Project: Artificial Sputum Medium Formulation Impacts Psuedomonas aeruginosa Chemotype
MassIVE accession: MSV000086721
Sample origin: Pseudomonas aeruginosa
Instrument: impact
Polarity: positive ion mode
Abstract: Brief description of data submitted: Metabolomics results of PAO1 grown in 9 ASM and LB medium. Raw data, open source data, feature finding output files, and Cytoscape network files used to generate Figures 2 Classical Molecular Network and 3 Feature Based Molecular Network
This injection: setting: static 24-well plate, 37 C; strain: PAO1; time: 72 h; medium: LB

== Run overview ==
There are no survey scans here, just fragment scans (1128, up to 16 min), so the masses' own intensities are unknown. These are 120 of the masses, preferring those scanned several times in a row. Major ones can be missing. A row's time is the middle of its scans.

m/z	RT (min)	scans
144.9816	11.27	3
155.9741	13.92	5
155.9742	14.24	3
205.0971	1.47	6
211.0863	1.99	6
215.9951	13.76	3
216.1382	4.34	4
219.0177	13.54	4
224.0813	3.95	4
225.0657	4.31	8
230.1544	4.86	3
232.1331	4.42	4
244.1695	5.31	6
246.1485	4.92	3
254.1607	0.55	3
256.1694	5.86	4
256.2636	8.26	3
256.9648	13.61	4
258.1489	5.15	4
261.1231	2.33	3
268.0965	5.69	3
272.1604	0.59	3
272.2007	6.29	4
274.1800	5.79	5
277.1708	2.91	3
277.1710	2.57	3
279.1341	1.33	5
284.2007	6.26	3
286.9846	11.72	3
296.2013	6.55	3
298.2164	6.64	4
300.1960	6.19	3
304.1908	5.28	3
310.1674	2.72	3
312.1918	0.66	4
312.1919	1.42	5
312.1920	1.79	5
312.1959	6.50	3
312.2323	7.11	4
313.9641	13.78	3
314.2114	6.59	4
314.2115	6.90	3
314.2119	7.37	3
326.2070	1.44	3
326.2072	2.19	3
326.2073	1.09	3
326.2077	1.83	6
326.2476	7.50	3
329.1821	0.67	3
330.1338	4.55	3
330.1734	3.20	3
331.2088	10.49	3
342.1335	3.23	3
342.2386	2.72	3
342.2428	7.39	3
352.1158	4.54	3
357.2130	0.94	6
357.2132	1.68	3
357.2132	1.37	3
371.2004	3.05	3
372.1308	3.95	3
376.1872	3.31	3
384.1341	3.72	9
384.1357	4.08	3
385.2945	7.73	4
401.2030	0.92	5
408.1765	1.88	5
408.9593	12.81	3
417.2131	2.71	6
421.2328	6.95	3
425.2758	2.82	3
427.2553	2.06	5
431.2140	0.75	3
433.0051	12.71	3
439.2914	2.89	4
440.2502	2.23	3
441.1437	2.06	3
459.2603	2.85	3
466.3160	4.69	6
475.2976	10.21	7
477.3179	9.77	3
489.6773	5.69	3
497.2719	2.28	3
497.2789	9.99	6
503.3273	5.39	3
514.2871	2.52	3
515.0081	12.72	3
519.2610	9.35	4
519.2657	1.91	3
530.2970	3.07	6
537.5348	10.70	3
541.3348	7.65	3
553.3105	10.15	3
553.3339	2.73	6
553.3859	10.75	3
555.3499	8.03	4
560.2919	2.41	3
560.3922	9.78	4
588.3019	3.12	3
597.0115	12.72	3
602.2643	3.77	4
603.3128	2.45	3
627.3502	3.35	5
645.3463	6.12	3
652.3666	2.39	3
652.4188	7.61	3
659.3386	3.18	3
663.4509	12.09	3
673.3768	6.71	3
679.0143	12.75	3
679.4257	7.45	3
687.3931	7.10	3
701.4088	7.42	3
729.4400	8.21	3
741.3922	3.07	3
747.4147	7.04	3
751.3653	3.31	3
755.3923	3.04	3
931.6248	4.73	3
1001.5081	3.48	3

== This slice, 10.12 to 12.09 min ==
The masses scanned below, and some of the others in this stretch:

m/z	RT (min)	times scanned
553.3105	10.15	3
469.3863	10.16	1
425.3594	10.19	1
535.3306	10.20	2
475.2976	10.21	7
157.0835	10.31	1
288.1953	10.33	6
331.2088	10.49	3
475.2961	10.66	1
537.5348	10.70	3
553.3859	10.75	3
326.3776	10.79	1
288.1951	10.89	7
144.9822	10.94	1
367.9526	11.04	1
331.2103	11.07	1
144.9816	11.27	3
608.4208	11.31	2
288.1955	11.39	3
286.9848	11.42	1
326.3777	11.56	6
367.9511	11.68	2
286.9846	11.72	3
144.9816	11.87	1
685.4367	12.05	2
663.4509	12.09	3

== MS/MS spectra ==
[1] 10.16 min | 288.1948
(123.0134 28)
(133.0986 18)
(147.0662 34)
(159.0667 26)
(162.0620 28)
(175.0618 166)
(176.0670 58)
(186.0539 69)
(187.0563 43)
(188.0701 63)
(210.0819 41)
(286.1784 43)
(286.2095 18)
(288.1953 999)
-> Composition C18H26NO2+; not identified further. A better scan would help confirm this.

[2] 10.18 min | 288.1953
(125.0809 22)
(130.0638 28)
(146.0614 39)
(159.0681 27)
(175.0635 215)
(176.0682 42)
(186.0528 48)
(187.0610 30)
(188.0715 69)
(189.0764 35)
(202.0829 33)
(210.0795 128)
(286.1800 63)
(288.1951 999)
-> Composition C18H26NO2+; not identified further.

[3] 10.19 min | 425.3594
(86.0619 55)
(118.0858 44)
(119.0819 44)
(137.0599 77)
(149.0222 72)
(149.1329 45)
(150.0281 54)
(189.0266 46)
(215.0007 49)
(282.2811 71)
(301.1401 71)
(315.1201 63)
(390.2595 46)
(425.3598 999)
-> Ion formula probably C26H49O4+. A better scan would help confirm this.

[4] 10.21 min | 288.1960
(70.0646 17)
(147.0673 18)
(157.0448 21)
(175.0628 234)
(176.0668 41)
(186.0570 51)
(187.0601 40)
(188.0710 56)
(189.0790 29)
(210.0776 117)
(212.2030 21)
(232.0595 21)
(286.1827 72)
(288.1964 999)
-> Composition C18H26NO2+; not identified further.

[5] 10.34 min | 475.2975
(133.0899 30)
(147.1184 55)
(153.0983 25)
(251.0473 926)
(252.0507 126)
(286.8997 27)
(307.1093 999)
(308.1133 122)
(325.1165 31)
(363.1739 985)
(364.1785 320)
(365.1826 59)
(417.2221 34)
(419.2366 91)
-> Ion C28H44O4P+, likely [M+H]+ of C28H43O4P; structure open. A better scan would help confirm this.
Candidates for C28H43O4P [M+H]+, with the chance of each:
  25% CC(C)(C)CC(C)(C)c1ccc(OP(=O)(O)Oc2ccc(C(C)(C)CC(C)(C)C)cc2)cc1
  4% bis(2,4-ditert-butylphenyl) hydrogen phosphate, CC(C)(C)c1ccc(OP(=O)(O)Oc2ccc(C(C)(C)C)cc2C(C)(C)C)c(C(C)(C)C)c1
  3% bis(4-octylphenyl) hydrogen phosphate, CCCCCCCCc1ccc(OP(=O)(O)Oc2ccc(CCCCCCCC)cc2)cc1
  3% CC(C)C(c1ccc(OP(=O)(O)Oc2ccc(C(C(C)C)C(C)(C)C)cc2)cc1)C(C)(C)C
  65% something else
Fragment ions:
  251.0473 = C12H12O4P+
  307.1093 = C16H20O4P+

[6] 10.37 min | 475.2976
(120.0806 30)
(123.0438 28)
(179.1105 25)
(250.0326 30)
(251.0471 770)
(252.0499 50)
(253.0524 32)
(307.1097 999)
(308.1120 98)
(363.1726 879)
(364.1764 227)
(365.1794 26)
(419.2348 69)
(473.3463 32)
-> Ion C28H44O4P+, likely [M+H]+ of C28H43O4P; structure open. Class: Organic phosphoric acids and derivatives.
Fragment ions:
  251.0471 = C12H12O4P+
  307.1097 = C16H20O4P+
  363.1726 = C20H28O4P+
  419.2348 = C24H36O4P+ loss of C4H8

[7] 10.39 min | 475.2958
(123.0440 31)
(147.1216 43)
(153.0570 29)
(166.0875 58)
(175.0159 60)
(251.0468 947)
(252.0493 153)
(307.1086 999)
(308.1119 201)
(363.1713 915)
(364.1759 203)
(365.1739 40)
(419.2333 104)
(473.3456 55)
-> Ion C28H44O4P+, likely [M+H]+ of C28H43O4P; structure open. Class: Organic phosphoric acids and derivatives.
Fragment ions:
  175.0159 = C6H8O4P+
  251.0468 = C12H12O4P+
  307.1086 = C16H20O4P+
  363.1713 = C20H28O4P+
  419.2333 = C24H36O4P+ loss of C4H8

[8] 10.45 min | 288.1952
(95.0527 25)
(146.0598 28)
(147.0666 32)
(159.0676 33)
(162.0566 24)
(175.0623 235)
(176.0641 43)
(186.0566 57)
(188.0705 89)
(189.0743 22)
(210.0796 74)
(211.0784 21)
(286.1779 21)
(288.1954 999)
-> Composition C18H26NO2+; not identified further. Class: Quinolines and derivatives. A better scan would help confirm this.
Fragment ions:
  146.0598 = C9H8NO+
  159.0676 = C10H9NO+•
  175.0623 = C10H9NO2+•
  188.0705 = C11H10NO2+
  288.1954 = C18H26NO2+ precursor

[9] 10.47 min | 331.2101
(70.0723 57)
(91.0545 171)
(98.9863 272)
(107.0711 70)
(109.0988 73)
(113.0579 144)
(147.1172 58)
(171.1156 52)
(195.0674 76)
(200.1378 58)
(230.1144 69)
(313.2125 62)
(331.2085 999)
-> Fragments with one fitting formula: 147.1172 C11H15+, 91.0545 C7H7+. Commonly read as 91.0545 (benzyl or tropylium), though other structures fit.

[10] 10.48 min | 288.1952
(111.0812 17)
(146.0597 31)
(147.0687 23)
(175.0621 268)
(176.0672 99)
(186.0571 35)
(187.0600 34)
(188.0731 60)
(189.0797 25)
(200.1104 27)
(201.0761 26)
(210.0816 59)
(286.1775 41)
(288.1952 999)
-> Composition C18H26NO2+; not identified further. A better scan would help confirm this.

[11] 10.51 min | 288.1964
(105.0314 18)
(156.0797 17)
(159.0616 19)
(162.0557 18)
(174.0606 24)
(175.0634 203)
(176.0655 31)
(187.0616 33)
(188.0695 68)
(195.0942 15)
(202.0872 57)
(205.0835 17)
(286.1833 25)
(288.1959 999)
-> Composition C18H26NO2+; not identified further. Class: Quinolines and derivatives. A better scan would help confirm this.
Fragment ions:
  156.0797 = C11H10N+
  162.0557 = C9H8NO2+
  175.0634 = C10H9NO2+•
  188.0695 = C11H10NO2+
  288.1959 = C18H26NO2+ precursor

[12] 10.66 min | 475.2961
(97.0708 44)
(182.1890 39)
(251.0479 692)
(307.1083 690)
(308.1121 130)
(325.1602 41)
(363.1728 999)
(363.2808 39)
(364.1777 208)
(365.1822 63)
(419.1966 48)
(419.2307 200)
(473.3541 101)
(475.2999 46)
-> Ion C28H44O4P+, likely [M+H]+ of C28H43O4P; structure open. Class: Organic phosphoric acids and derivatives.
Fragment ions:
  307.1083 = C16H20O4P+
  363.1728 = C20H28O4P+
  475.2999 = C28H44O4P+ precursor

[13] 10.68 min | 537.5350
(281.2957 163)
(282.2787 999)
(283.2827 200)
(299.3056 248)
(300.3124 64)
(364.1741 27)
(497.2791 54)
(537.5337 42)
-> [M+H]+ of C34H68N2O2; a weak lead is N-[2-(hexadecanoylamino)ethyl]hexadecanamide, CCCCCCCCCCCCCCCC(=O)NCCNC(=O)CCCCCCCCCCCCCCC or something close to it. Class: Fatty Acyls. A better scan would help confirm this.
Fragment ions:
  281.2957 = C18H37N2+
  282.2787 = C18H36NO+
  299.3056 = C18H39N2O+
  537.5337 = C34H69N2O2+ precursor

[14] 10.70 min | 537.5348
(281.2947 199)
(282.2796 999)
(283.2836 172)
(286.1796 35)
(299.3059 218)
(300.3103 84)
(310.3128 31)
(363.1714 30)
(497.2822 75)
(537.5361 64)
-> [M+H]+ of C34H68N2O2; a weak lead is N-[2-(hexadecanoylamino)ethyl]hexadecanamide, CCCCCCCCCCCCCCCC(=O)NCCNC(=O)CCCCCCCCCCCCCCC or something close to it. Class: Fatty Acyls. A better scan would help confirm this.
Fragment ions:
  281.2947 = C18H37N2+
  282.2796 = C18H36NO+
  299.3059 = C18H39N2O+
  537.5361 = C34H69N2O2+ precursor

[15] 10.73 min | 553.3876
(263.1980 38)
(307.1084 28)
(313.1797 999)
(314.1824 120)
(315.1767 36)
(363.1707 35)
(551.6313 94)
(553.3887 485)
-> Ion C30H58NaO5S+, likely [M+Na]+ of C30H58O5S; structure open.
Candidates for C30H58O5S [M+Na]+, with the chance of each:
  37% Didodecyl 3,3'-sulphinylbispropionate, CCCCCCCCCCCCOC(=O)CC[S+]([O-])CCC(=O)OCCCCCCCCCCCC
  63% something else
Fragment ions:
  313.1797 = C15H30NaO3S+
  553.3887 = C30H58NaO5S+ precursor

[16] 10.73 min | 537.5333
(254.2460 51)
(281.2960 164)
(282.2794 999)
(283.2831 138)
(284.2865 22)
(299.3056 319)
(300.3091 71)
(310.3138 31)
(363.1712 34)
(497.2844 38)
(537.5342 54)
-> Ion C34H69N2O2+, likely [M+H]+ of C34H68N2O2; structure open. A better scan would help confirm this.
Candidates for C34H68N2O2 [M+H]+, with the chance of each:
  41% N-[2-(hexadecanoylamino)ethyl]hexadecanamide, CCCCCCCCCCCCCCCC(=O)NCCNC(=O)CCCCCCCCCCCCCCC
  59% something else
Fragment ions:
  281.2960 = C18H37N2+
  282.2794 = C18H36NO+
  299.3056 = C18H39N2O+
  537.5342 = C34H69N2O2+ precursor

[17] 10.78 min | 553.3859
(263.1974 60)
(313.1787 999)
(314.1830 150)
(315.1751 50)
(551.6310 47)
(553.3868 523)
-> Ion formula probably C30H58NaO5S+. This ion alone may not settle the call.

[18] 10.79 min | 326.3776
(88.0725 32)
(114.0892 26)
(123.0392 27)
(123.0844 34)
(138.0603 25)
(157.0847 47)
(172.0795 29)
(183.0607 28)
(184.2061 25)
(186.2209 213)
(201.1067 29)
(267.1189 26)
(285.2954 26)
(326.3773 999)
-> Likely Didecyl-dimethylammonium, CCCCCCCCCC[N+](C)(C)CCCCCCCCCC or a close isomer (C22H48N, [M]+).

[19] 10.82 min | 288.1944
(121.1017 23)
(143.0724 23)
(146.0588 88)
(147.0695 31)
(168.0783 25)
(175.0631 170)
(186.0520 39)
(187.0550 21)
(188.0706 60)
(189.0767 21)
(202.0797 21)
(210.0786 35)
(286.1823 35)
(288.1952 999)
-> Composition C18H26NO2+; not identified further. A better scan would help confirm this.

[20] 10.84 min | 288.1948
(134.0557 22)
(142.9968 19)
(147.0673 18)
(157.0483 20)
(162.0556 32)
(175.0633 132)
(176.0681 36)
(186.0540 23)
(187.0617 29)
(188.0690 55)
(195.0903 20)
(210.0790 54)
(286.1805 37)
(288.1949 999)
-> Composition C18H26NO2+; not identified further.

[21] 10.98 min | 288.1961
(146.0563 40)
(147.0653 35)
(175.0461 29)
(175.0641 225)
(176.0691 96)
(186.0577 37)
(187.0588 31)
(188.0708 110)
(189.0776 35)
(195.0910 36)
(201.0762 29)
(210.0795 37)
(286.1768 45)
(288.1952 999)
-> Composition C18H26NO2+; not identified further. A better scan would help confirm this.

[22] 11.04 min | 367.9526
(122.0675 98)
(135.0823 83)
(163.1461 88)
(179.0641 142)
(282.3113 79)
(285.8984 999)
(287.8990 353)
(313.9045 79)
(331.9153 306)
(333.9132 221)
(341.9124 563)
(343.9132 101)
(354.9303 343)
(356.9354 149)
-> Likely inorganic or metal-containing ion.

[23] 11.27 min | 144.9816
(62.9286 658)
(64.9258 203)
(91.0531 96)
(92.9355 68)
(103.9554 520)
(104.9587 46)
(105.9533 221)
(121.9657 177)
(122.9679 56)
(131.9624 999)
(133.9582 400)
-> Likely inorganic or metal-containing ion.

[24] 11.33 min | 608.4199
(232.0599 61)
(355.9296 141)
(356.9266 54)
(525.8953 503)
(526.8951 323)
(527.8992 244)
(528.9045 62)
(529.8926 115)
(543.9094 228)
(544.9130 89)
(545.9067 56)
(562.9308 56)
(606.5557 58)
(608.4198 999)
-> Ion formula probably C36H60NNaO3P+. This ion alone may not settle the call. Much of the strong signal is not assigned to this ion.

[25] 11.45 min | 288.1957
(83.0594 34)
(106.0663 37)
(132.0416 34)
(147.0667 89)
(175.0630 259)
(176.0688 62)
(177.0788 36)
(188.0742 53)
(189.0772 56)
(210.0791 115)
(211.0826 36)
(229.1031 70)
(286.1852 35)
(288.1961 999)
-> Composition C18H26NO2+; not identified further.

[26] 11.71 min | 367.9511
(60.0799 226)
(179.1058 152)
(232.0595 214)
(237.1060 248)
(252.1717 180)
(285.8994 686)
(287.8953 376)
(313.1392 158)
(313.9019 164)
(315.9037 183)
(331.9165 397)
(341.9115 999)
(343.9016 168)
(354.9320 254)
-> Likely inorganic or metal-containing ion. A better scan would help confirm this.

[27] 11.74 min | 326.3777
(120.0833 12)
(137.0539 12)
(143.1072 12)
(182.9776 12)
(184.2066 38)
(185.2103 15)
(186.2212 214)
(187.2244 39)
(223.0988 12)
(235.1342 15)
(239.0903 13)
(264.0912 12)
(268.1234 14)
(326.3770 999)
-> Likely Didecyl-dimethylammonium, CCCCCCCCCC[N+](C)(C)CCCCCCCCCC or a close isomer (C22H48N, [M]+). Class: Organonitrogen compounds.
Candidates for C22H48N [M]+, with the chance of each:
  40% Didecyl-dimethylammonium, CCCCCCCCCC[N+](C)(C)CCCCCCCCCC
  3% decyl-dimethyl-(8-methylnonyl)azanium, CCCCCCCCCC[N+](C)(C)CCCCCCCC(C)C
  57% something else
Fragment ions:
  184.2066 = C12H26N+
  186.2212 = C12H28N+
  326.3770 = C22H48N+ precursor

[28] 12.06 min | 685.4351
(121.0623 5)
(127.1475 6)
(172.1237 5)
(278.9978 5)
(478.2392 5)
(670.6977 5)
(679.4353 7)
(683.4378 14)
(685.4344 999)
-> Composition C42H63NaO4P+; not identified further. This ion alone may not settle the call.

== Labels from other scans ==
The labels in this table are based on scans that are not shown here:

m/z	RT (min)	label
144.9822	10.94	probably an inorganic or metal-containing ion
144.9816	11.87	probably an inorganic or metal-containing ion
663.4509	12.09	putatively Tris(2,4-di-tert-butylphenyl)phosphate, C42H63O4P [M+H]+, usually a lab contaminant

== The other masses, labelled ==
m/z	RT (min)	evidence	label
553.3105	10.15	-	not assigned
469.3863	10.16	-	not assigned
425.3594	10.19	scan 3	tentatively C26H49O4+
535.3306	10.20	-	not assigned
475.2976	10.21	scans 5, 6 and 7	probably C28H43O4P [M+H]+
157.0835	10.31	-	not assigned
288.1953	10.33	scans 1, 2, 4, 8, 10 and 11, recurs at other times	probably C18H26NO2+ (perhaps background, or a peak's tail)
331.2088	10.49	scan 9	not assigned
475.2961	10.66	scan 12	probably C28H43O4P [M+H]+
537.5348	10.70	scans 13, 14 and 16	tentatively N-[2-(hexadecanoylamino)ethyl]hexadecanamide or an isomer, C34H68N2O2 [M+H]+, usually a lab contaminant
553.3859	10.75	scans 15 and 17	probably C30H58O5S [M+Na]+
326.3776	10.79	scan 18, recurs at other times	likely Didecyl-dimethylammonium or an isomer, C22H48N [M]+, usually a lab contaminant (perhaps background, or a peak's tail)
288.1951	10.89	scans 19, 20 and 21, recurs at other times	probably C18H26NO2+ (perhaps background, or a peak's tail)
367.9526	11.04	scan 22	probably an inorganic or metal-containing ion
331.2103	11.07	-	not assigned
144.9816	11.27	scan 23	probably an inorganic or metal-containing ion
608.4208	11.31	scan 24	tentatively C36H60NNaO3P+ (the spectrum may be mixed)
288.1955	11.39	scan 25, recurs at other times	probably C18H26NO2+ (perhaps background, or a peak's tail)
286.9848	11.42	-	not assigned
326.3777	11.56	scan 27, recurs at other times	likely Didecyl-dimethylammonium or an isomer, C22H48N [M]+, usually a lab contaminant (perhaps background, or a peak's tail)
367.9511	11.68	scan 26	probably an inorganic or metal-containing ion
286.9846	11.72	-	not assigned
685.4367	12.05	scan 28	probably C42H63NaO4P+